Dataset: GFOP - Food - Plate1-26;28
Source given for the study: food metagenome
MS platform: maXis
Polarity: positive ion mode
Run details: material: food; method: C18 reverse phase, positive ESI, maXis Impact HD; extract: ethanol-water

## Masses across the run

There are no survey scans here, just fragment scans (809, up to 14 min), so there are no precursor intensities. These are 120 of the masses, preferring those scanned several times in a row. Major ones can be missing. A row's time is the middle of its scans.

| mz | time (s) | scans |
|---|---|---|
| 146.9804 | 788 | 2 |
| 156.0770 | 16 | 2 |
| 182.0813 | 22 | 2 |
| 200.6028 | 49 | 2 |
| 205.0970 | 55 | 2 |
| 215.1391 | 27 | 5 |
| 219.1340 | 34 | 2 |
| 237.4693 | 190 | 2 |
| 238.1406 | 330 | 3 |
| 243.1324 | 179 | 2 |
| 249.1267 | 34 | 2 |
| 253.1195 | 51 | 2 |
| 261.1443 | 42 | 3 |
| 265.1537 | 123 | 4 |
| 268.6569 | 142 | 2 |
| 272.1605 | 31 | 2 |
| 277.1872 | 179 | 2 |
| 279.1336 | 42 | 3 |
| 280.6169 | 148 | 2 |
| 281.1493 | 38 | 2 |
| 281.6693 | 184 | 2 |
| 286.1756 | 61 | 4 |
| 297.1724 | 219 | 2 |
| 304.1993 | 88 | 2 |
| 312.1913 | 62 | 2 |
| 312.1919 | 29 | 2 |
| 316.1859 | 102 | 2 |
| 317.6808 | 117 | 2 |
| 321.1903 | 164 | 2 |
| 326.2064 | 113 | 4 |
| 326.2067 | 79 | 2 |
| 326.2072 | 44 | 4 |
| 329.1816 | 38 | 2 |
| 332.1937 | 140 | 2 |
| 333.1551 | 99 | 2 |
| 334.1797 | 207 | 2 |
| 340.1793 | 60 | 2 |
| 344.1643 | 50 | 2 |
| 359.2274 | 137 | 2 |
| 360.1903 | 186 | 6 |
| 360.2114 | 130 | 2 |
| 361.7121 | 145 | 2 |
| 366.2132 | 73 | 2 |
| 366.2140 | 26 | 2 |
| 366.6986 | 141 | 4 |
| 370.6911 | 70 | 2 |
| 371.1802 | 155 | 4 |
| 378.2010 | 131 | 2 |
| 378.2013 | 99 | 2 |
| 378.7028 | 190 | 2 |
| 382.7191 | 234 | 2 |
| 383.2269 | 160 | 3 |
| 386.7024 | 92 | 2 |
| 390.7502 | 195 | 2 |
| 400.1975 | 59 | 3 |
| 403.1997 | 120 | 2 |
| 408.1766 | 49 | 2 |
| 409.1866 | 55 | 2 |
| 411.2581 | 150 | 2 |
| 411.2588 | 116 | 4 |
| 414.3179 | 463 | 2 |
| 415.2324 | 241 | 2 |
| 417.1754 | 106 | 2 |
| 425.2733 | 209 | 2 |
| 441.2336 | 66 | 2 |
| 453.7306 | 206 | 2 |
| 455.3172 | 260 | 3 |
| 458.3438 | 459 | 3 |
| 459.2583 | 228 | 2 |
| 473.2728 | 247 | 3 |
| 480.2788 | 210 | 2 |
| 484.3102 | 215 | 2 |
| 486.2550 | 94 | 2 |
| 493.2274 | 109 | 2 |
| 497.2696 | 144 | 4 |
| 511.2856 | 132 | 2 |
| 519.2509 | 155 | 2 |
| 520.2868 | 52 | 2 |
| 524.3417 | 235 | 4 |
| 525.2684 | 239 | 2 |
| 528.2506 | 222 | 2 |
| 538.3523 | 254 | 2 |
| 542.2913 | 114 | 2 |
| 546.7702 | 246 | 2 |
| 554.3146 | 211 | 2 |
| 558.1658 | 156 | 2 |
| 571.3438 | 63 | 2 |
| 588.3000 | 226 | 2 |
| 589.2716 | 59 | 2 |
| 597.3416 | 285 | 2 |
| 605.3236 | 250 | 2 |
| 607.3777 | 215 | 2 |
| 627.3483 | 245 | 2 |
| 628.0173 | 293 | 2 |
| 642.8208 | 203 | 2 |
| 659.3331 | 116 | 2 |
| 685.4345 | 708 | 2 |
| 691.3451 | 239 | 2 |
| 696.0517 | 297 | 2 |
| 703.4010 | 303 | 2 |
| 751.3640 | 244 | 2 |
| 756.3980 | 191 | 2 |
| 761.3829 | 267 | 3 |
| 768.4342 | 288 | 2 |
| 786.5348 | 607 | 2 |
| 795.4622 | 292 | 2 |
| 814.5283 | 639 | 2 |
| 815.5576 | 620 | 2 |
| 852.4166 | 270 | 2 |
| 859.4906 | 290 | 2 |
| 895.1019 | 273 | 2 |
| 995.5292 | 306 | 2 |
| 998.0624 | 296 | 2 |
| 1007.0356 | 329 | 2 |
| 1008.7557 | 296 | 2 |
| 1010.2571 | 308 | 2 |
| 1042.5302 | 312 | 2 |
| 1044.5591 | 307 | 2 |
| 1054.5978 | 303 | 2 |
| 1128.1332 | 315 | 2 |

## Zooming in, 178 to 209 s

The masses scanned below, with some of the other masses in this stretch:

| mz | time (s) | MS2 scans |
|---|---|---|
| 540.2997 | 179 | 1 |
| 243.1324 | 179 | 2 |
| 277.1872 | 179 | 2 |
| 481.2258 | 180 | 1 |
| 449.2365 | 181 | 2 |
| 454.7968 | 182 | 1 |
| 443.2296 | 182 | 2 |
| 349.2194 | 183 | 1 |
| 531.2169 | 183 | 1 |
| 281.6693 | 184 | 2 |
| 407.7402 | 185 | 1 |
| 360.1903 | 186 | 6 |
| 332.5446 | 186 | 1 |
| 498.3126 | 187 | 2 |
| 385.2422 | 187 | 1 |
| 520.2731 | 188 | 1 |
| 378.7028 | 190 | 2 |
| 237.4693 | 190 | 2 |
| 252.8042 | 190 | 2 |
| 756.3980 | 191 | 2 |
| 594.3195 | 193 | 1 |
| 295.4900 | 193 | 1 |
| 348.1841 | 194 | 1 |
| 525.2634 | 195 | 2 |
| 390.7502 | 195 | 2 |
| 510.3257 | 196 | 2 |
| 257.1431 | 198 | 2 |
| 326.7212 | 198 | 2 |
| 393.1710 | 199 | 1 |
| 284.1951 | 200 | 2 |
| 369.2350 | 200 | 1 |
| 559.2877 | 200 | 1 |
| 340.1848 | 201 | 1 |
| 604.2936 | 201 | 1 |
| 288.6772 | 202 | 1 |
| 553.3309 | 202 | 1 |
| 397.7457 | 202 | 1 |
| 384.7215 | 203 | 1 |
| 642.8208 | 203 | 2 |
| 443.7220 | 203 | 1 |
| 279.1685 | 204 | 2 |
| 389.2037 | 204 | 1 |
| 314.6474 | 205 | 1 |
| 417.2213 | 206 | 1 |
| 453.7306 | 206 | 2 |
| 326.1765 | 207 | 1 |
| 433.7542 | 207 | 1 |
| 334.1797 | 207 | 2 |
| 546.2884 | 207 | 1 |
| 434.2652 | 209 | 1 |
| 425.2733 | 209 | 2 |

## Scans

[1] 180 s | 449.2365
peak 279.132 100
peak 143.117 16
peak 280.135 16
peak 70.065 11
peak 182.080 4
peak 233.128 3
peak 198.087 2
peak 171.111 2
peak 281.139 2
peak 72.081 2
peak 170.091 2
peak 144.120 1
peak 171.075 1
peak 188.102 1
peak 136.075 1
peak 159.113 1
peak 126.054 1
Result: C22H33N4O6+; most likely C22H32N4O6 as [M+H]+. No structure assigned. Confidence 0.99. Likely class: Polypeptides.
Annotated peaks: m/z 70.065 C4H8N+; m/z 143.117 C7H15N2O+; m/z 279.132 C14H19N2O4+ loss of C8H14N2O2
Structure candidates for C22H32N4O6 [M+H]+, most likely first: 0.17 CCC(C)C(NC(=O)CN)C(=O)N1CCCC1C(=O)NC(Cc1ccc(O)cc1)C(=O)O (in silico); 0.03 CC(N)C(=O)NC(C(=O)N1CCCC1C(=O)NC(Cc1ccc(O)cc1)C(=O)O)C(C)C (in silico); 0.03 CC(C)CC(NC(=O)CN)C(=O)N1CCCC1C(=O)NC(Cc1ccc(O)cc1)C(=O)O (in silico); 0.77 other

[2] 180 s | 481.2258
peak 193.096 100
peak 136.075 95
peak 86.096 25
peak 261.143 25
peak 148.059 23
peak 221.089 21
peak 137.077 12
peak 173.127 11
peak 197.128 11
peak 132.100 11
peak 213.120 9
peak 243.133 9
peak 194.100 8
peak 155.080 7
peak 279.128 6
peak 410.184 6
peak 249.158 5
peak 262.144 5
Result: Ion formula probably C22H33N4O8+. This scan alone may not settle the call. Confidence 0.58.
Annotated peaks: m/z 86.096 C5H12N+; m/z 136.075 C8H10NO+; m/z 155.080 C7H11N2O2+; m/z 193.096 C10H13N2O2+; m/z 197.128 C10H17N2O2+; m/z 213.120 C5H17N4O5+; m/z 243.133 C11H19N2O4+; m/z 249.158 C14H21N2O2+; m/z 261.143 C11H21N2O5+; m/z 279.128 C9H19N4O6+
Structure candidates for C22H32N4O8 [M+H]+, most likely first: 0.10 CC(C)CC(NC(=O)C(Cc1ccc(O)cc1)NC(=O)CN)C(=O)NC(CCC(=O)O)C(=O)O (in silico); 0.90 other

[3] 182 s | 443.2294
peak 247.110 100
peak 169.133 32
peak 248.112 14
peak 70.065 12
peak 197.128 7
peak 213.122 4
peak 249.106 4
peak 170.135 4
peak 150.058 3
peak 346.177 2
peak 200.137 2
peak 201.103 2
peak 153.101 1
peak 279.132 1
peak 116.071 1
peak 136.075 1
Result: C20H35N4O5S+; most likely C20H34N4O5S as [M+H]+. No structure assigned. Confidence 0.99. Likely class: Polypeptides.
Annotated peaks: m/z 70.065 C4H8N+; m/z 169.133 C9H17N2O+; m/z 197.128 C10H17N2O2+; m/z 213.122 C10H17N2O3+; m/z 249.106 C13H17N2OS+ loss of C7H18N2O4
Structure candidates for C20H34N4O5S [M+H]+, most likely first: 0.21 CSCCC(NC(=O)C1CCCN1C(=O)C(NC(=O)C1CCCN1)C(C)C)C(=O)O (in silico); 0.79 other

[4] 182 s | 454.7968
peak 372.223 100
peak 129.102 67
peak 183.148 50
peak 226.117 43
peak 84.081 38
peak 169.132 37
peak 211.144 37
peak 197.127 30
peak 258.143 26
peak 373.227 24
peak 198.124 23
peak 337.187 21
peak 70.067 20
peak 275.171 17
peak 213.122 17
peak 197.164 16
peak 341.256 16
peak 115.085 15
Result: Fragments with one fitting formula: 115.085 C5H11N2O+, 84.081 C5H10N+. Possible markers: 84.081 (lysine or pipecolate immonium).

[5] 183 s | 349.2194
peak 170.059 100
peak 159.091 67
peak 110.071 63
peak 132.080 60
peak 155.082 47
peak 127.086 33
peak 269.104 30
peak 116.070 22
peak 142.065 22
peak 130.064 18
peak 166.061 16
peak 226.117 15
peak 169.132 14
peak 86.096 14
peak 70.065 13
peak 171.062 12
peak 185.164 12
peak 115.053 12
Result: Fragments with one fitting formula: 142.065 C10H8N+, 116.070 C5H10NO2+, 86.096 C5H12N+, 70.065 C4H8N+.

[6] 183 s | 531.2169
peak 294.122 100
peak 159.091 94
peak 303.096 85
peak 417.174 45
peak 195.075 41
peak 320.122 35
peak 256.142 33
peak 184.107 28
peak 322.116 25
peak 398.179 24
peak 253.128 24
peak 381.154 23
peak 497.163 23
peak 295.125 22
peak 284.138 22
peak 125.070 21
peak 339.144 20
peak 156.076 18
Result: C24H31N6O8+; most likely C24H30N6O8 as [M+H]+. No structure assigned. Confidence 0.97. Likely class: Polypeptides.
Annotated peaks: m/z 125.070 C6H9N2O+; m/z 156.076 C6H10N3O2+; m/z 159.091 C10H11N2+; m/z 184.107 C8H14N3O2+; m/z 195.075 C9H11N2O3+; m/z 284.138 C16H18N3O2+; m/z 294.122 C17H16N3O2+; m/z 303.096 C15H15N2O5+; m/z 320.122 C15H18N3O5+
Structure candidates for C24H30N6O8 [M+H]+, most likely first: 0.22 NC(=O)CC(N)C(=O)N1CCCC1C(=O)NC(Cc1c[nH]c2ccccc12)C(=O)NC(CC(=O)O)C(=O)O (in silico); 0.78 other

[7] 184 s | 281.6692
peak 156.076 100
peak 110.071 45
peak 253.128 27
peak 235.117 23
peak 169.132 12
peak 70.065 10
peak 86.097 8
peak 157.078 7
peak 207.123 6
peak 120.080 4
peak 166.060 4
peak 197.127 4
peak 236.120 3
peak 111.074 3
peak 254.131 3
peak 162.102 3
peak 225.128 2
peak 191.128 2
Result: Fragments with one fitting formula: 70.065 C4H8N+.

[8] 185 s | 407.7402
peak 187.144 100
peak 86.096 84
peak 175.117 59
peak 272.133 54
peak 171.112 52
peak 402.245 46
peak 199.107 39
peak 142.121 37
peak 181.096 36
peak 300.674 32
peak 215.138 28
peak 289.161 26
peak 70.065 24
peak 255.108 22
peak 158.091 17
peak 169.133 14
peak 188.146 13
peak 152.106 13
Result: Fragments with one fitting formula: 86.096 C5H12N+, 70.065 C4H8N+. Possible markers: 86.096 (leucine or isoleucine immonium), 70.065 (proline immonium).

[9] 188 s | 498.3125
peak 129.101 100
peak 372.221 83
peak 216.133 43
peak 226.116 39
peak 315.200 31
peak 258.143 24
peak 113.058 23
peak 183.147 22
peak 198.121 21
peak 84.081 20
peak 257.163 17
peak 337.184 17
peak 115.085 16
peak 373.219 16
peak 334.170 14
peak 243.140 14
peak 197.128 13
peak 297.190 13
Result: Fragments with one fitting formula: 115.085 C5H11N2O+, 84.081 C5H10N+. Possible markers: 84.081 (lysine or pipecolate immonium).

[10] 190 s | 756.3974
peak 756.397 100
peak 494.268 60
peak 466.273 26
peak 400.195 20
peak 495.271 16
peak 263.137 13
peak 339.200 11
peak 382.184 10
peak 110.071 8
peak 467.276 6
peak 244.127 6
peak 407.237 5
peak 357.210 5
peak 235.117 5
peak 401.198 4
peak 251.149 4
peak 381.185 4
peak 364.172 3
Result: C36H54N9O9+; most likely C36H53N9O9 as [M+H]+. No structure assigned. Confidence 0.78.
Annotated peaks: m/z 110.071 C5H8N3+; m/z 756.397 C36H54N9O9+ (precursor)
Structure candidates for C36H53N9O9 [M+H]+, most likely first: 0.35 CCC(C)C(NC(=O)C(CCCCN)NC(=O)C(N)CC(=O)O)C(=O)NC(Cc1cnc[nH]1)C(=O)N1CCCC1C(=O)NC(Cc1ccccc1)C(=O)O; 0.03 CC(C)CC(NC(=O)C(CCCCN)NC(=O)C(N)CC(=O)O)C(=O)NC(Cc1cnc[nH]1)C(=O)N1CCCC1C(=O)NC(Cc1ccccc1)C(=O)O (in silico); 0.62 other

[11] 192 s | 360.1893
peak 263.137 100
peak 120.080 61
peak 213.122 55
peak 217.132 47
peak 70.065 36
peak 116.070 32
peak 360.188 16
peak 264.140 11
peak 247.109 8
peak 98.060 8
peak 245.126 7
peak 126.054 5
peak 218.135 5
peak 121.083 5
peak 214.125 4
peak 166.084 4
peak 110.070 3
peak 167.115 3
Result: [M+H]+ of C19H25N3O4; a weak lead is Pro-Phe-Pro, O=C(NC(Cc1ccccc1)C(=O)N1CCCC1C(=O)O)C1CCCN1 or something close to it. Confidence 0.54. Likely class: Polypeptides.
Annotated peaks: m/z 70.065 C4H8N+; m/z 98.060 C5H8NO+; m/z 116.070 C5H10NO2+; m/z 126.054 C6H8NO2+; m/z 213.122 C10H17N2O3+ loss of C9H9NO; m/z 217.132 C13H17N2O+ loss of C6H9NO3; m/z 245.126 C14H17N2O2+ loss of C5H9NO2; m/z 263.137 C14H19N2O3+ loss of C5H7NO; m/z 360.188 C19H26N3O4+ (precursor)

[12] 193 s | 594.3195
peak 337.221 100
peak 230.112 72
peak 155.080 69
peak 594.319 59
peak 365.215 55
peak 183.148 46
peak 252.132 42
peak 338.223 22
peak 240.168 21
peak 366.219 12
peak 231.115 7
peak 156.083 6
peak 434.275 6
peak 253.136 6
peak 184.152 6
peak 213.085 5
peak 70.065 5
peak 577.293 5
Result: [M+H]+ of C27H43N7O8; a weak lead is CCC(C)C(NC(=O)C1CCCN1C(=O)CNC(=O)C1CCCN1)C(=O)N1CCCC1C(=O)NC(CC(N)=O)C(=O)O or something close to it. Confidence 0.68.
Annotated peaks: m/z 70.065 C4H8N+; m/z 155.080 C7H11N2O2+; m/z 183.148 C10H19N2O+; m/z 213.085 C9H13N2O4+; m/z 230.112 C9H16N3O4+; m/z 577.293 C27H41N6O8+ loss of NH3; m/z 594.319 C27H44N7O8+ (precursor)

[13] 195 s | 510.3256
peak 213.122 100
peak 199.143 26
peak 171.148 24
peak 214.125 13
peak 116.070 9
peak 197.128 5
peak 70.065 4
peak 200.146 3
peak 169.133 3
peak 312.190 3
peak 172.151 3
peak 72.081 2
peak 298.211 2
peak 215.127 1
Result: Likely CC(C)C(N)C(=O)NC(C(=O)NC(C(=O)N1CCCC1C(=O)N1CCCC1C(=O)O)C(C)C)C(C)C or a close isomer (C25H43N5O6, [M+H]+). Confidence 0.78. Likely class: Polypeptides.
Annotated peaks: m/z 116.070 C5H10NO2+; m/z 171.148 C9H19N2O+; m/z 197.128 C10H17N2O2+; m/z 199.143 C10H19N2O2+; m/z 213.122 C10H17N2O3+

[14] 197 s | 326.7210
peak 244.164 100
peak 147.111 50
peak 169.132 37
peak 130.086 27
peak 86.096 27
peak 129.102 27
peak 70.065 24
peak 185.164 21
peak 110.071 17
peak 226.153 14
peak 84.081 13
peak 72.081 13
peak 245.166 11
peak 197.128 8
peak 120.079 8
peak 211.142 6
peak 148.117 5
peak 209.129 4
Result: Fragments with one fitting formula: 86.096 C5H12N+, 84.081 C5H10N+, 72.081 C4H10N+, 70.065 C4H8N+. Possible markers: 86.096 (leucine or isoleucine immonium), 70.065 (proline immonium).

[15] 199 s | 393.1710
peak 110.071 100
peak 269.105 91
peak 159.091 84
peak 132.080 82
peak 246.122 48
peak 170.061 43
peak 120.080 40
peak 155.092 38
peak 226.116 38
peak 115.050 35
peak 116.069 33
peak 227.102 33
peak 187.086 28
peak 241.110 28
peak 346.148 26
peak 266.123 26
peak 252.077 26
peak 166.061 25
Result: Fragments with one fitting formula: 116.069 C5H10NO2+, 115.050 C4H7N2O2+.

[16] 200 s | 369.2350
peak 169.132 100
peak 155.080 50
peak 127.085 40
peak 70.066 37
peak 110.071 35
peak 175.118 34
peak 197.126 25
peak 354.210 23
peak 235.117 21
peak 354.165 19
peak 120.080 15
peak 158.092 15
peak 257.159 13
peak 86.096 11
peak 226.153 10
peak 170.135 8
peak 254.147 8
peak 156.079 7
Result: Fragments with one fitting formula: 86.096 C5H12N+, 70.066 C4H8N+. Possible markers: 70.066 (proline immonium).

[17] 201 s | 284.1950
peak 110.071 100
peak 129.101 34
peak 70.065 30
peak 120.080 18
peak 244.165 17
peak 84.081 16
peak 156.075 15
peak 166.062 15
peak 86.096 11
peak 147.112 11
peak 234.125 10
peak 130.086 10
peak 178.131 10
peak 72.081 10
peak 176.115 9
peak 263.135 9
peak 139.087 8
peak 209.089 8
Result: C14H26N3O3+; most likely C14H25N3O3 as [M+H]+. No structure assigned. Confidence 0.77. Likely class: Carboxylic acids and derivatives. This scan alone may not settle the call.
Annotated peaks: m/z 70.065 C4H8N+; m/z 72.081 C4H10N+; m/z 84.081 C5H10N+; m/z 86.096 C5H12N+ loss of C9H14N2O3; m/z 110.071 C5H8N3+ loss of C9H18O3; m/z 129.101 C6H13N2O+ loss of C8H13NO2; m/z 130.086 C6H12NO2+ loss of C8H14N2O; m/z 139.087 C7H11N2O+ loss of C7H15NO2; m/z 147.112 C6H15N2O2+ loss of C8H11NO; m/z 166.062 C9H10O3+•; m/z 244.165 C11H22N3O3+ loss of C3H4

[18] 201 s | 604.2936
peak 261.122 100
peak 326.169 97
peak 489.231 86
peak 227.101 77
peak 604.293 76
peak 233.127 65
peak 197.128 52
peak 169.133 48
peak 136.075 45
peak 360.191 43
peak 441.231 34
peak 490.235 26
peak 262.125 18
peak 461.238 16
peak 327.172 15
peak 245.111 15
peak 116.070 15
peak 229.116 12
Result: Likely beta-casochemotide-1, CC(C)C(NC(=O)C1CCCN1C(=O)C(N)Cc1ccc(O)cc1)C(=O)NC(CCC(=O)O)C(=O)N1CCCC1C(=O)O or a close isomer (C29H41N5O9, [M+H]+). Confidence 0.74. Likely class: Polypeptides.
Annotated peaks: m/z 116.070 C5H10NO2+; m/z 136.075 C8H10NO+; m/z 169.133 C9H17N2O+; m/z 197.128 C10H17N2O2+; m/z 227.101 C10H15N2O4+; m/z 233.127 C13H17N2O2+; m/z 245.111 C10H17N2O5+; m/z 261.122 C14H17N2O3+; m/z 326.169 C15H24N3O5+; m/z 360.191 C19H26N3O4+; m/z 441.231 C20H33N4O7+ loss of C9H9NO2; m/z 461.238 C23H33N4O6+ loss of C6H9NO3; m/z 489.231 C24H33N4O7+ loss of C5H9NO2; m/z 604.293 C29H42N5O9+ (precursor)

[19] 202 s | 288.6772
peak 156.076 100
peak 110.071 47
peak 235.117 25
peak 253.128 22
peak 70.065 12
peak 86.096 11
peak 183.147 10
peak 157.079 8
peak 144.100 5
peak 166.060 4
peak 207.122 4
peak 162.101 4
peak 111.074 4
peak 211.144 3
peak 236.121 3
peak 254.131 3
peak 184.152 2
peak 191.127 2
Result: Fragments with one fitting formula: 86.096 C5H12N+, 70.065 C4H8N+.

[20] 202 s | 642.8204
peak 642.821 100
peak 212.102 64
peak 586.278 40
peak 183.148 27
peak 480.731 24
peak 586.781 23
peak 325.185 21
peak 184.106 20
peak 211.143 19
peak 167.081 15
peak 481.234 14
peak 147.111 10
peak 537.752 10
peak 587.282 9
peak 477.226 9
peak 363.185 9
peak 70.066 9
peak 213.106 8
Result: Fragments with one fitting formula: 70.066 C4H8N+.

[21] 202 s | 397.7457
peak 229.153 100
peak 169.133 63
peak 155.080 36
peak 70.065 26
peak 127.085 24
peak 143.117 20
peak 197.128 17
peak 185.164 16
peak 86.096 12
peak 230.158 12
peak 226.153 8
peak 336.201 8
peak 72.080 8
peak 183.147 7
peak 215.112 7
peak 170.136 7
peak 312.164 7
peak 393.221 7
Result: Fragments with one fitting formula: 86.096 C5H12N+, 72.080 C4H10N+, 70.065 C4H8N+. Possible markers: 70.065 (proline immonium).

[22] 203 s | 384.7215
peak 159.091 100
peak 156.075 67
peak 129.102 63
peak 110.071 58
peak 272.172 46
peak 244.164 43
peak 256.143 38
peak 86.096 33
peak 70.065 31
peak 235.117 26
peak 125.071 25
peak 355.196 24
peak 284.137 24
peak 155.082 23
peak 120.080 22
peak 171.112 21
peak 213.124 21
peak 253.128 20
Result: Fragments with one fitting formula: 159.091 C10H11N2+, 86.096 C5H12N+, 70.065 C4H8N+. Possible markers: 159.091 (tryptophan immonium), 86.096 (leucine or isoleucine immonium), 70.065 (proline immonium).

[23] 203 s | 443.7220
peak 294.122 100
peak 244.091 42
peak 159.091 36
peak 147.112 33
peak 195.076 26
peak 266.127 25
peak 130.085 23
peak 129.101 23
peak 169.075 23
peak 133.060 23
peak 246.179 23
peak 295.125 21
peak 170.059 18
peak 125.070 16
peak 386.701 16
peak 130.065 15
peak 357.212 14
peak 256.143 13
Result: Fragments with one fitting formula: 159.091 C10H11N2+, 147.112 C6H15N2O2+, 130.065 C9H8N+. Possible markers: 159.091 (tryptophan immonium).

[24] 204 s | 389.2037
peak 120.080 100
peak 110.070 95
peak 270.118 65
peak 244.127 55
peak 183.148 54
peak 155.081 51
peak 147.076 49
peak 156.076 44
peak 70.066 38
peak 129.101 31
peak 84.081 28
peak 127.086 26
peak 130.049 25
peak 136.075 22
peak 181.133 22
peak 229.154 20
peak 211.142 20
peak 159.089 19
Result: Fragments with one fitting formula: 147.076 C5H11N2O3+, 130.049 C5H8NO3+, 84.081 C5H10N+, 70.066 C4H8N+. Possible markers: 84.081 (lysine or pipecolate immonium), 70.066 (proline immonium).

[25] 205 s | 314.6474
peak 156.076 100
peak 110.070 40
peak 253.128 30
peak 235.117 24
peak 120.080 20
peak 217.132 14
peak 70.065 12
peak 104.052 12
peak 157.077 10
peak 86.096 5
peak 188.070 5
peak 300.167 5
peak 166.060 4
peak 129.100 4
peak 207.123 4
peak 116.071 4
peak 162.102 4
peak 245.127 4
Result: Fragments with one fitting formula: 86.096 C5H12N+, 70.065 C4H8N+.

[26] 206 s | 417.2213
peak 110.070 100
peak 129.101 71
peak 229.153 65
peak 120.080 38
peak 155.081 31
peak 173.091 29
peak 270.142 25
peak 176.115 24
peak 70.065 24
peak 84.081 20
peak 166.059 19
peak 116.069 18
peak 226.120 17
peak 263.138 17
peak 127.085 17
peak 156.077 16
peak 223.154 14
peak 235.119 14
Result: Fragments with one fitting formula: 116.069 C5H10NO2+, 84.081 C5H10N+, 70.065 C4H8N+. Possible markers: 84.081 (lysine or pipecolate immonium), 70.065 (proline immonium).

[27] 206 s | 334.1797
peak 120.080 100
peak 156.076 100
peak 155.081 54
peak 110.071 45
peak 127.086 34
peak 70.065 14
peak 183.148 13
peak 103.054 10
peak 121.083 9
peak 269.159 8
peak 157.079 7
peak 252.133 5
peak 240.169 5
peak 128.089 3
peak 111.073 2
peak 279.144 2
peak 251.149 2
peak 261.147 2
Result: Tentative formulas, best first: C14H28N3O4S+, score 0.09. Fragments with one fitting formula: 103.054 C8H7+, 70.065 C4H8N+.

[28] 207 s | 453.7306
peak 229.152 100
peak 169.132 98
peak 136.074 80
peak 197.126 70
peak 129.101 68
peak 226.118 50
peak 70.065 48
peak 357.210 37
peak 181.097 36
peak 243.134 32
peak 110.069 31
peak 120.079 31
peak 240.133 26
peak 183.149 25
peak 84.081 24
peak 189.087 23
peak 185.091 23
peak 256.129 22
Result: Fragments with one fitting formula: 84.081 C5H10N+, 70.065 C4H8N+. Possible markers: 84.081 (lysine or pipecolate immonium), 70.065 (proline immonium).

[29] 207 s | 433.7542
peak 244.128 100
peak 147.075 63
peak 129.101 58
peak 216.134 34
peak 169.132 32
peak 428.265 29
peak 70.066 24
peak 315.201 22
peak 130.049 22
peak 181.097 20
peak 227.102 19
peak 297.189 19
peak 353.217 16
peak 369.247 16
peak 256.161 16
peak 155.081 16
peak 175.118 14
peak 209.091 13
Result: Fragments with one fitting formula: 147.075 C5H11N2O3+, 70.066 C4H8N+. Possible markers: 70.066 (proline immonium).

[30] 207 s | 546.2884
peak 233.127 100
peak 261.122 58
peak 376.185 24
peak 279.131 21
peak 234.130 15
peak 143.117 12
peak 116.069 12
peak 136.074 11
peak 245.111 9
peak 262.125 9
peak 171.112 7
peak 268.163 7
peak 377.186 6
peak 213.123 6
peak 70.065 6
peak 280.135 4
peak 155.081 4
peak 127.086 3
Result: [M+H]+ of C27H39N5O7; a weak lead is CC(N)C(=O)NC(C(=O)N1CCCC1C(=O)NC(Cc1ccc(O)cc1)C(=O)N1CCCC1C(=O)O)C(C)C or something close to it. Confidence 0.63. Likely class: Polypeptides.
Annotated peaks: m/z 70.065 C4H8N+; m/z 116.069 C5H10NO2+; m/z 136.074 C8H10NO+; m/z 143.117 C7H15N2O+; m/z 155.081 C7H11N2O2+; m/z 171.112 C8H15N2O2+; m/z 213.123 C10H17N2O3+; m/z 233.127 C13H17N2O2+; m/z 245.111 C10H17N2O5+; m/z 261.122 C14H17N2O3+; m/z 268.163 C13H22N3O3+; m/z 376.185 C19H26N3O5+ loss of C8H14N2O2

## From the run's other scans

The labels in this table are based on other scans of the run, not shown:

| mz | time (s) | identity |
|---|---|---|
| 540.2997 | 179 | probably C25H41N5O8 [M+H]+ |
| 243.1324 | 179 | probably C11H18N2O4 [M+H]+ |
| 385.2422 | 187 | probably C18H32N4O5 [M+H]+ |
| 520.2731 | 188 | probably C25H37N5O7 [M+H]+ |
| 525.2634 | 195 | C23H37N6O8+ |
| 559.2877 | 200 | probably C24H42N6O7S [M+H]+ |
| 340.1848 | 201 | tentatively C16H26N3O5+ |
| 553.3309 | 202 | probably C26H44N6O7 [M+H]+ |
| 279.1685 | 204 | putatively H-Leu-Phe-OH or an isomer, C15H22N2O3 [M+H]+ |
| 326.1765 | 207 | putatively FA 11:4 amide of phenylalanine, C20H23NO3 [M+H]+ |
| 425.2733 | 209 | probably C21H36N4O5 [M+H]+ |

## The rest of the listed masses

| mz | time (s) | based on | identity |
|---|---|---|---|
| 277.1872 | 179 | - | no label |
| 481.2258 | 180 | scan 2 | tentatively C22H33N4O8+ |
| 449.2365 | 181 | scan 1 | probably C22H32N4O6 [M+H]+ |
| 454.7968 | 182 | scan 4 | no label |
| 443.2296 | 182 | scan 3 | probably C20H34N4O5S [M+H]+ |
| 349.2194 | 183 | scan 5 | no label |
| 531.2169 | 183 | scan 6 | probably C24H30N6O8 [M+H]+ |
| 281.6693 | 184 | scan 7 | no label |
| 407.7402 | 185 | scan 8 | no label |
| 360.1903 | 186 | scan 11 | tentatively Pro-Phe-Pro or an isomer, C19H25N3O4 [M+H]+ |
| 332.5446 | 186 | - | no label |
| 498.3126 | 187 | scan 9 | no label |
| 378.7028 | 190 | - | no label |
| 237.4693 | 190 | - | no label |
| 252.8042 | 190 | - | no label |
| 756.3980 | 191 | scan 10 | probably C36H53N9O9 [M+H]+ |
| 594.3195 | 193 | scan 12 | tentatively CCC(C)C(NC(=O)C1CCCN1C(=O)CNC(=O)C1CCCN1)C(=O)N1CCCC1C(=O)NC(CC(N)=O)C(=O)O or an isomer, C27H43N7O8 [M+H]+ |
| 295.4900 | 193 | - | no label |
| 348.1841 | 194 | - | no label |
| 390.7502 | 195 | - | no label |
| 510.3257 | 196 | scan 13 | likely CC(C)C(N)C(=O)NC(C(=O)NC(C(=O)N1CCCC1C(=O)N1CCCC1C(=O)O)C(C)C)C(C)C or an isomer, C25H43N5O6 [M+H]+ |
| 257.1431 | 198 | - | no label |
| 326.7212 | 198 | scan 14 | no label |
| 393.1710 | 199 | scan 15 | no label |
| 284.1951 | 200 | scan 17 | probably C14H25N3O3 [M+H]+ |
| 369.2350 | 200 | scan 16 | no label |
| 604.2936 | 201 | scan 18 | likely beta-casochemotide-1 or an isomer, C29H41N5O9 [M+H]+ |
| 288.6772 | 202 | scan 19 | no label |
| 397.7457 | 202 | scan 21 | no label |
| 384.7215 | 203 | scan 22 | no label |
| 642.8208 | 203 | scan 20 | no label |
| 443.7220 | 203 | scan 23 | no label |
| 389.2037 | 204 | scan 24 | no label |
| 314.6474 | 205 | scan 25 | no label |
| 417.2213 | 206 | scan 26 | no label |
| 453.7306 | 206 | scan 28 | no label |
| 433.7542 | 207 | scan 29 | no label |
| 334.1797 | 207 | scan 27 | no label |
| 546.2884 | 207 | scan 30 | tentatively CC(N)C(=O)NC(C(=O)N1CCCC1C(=O)NC(Cc1ccc(O)cc1)C(=O)N1CCCC1C(=O)O)C(C)C or an isomer, C27H39N5O7 [M+H]+ |
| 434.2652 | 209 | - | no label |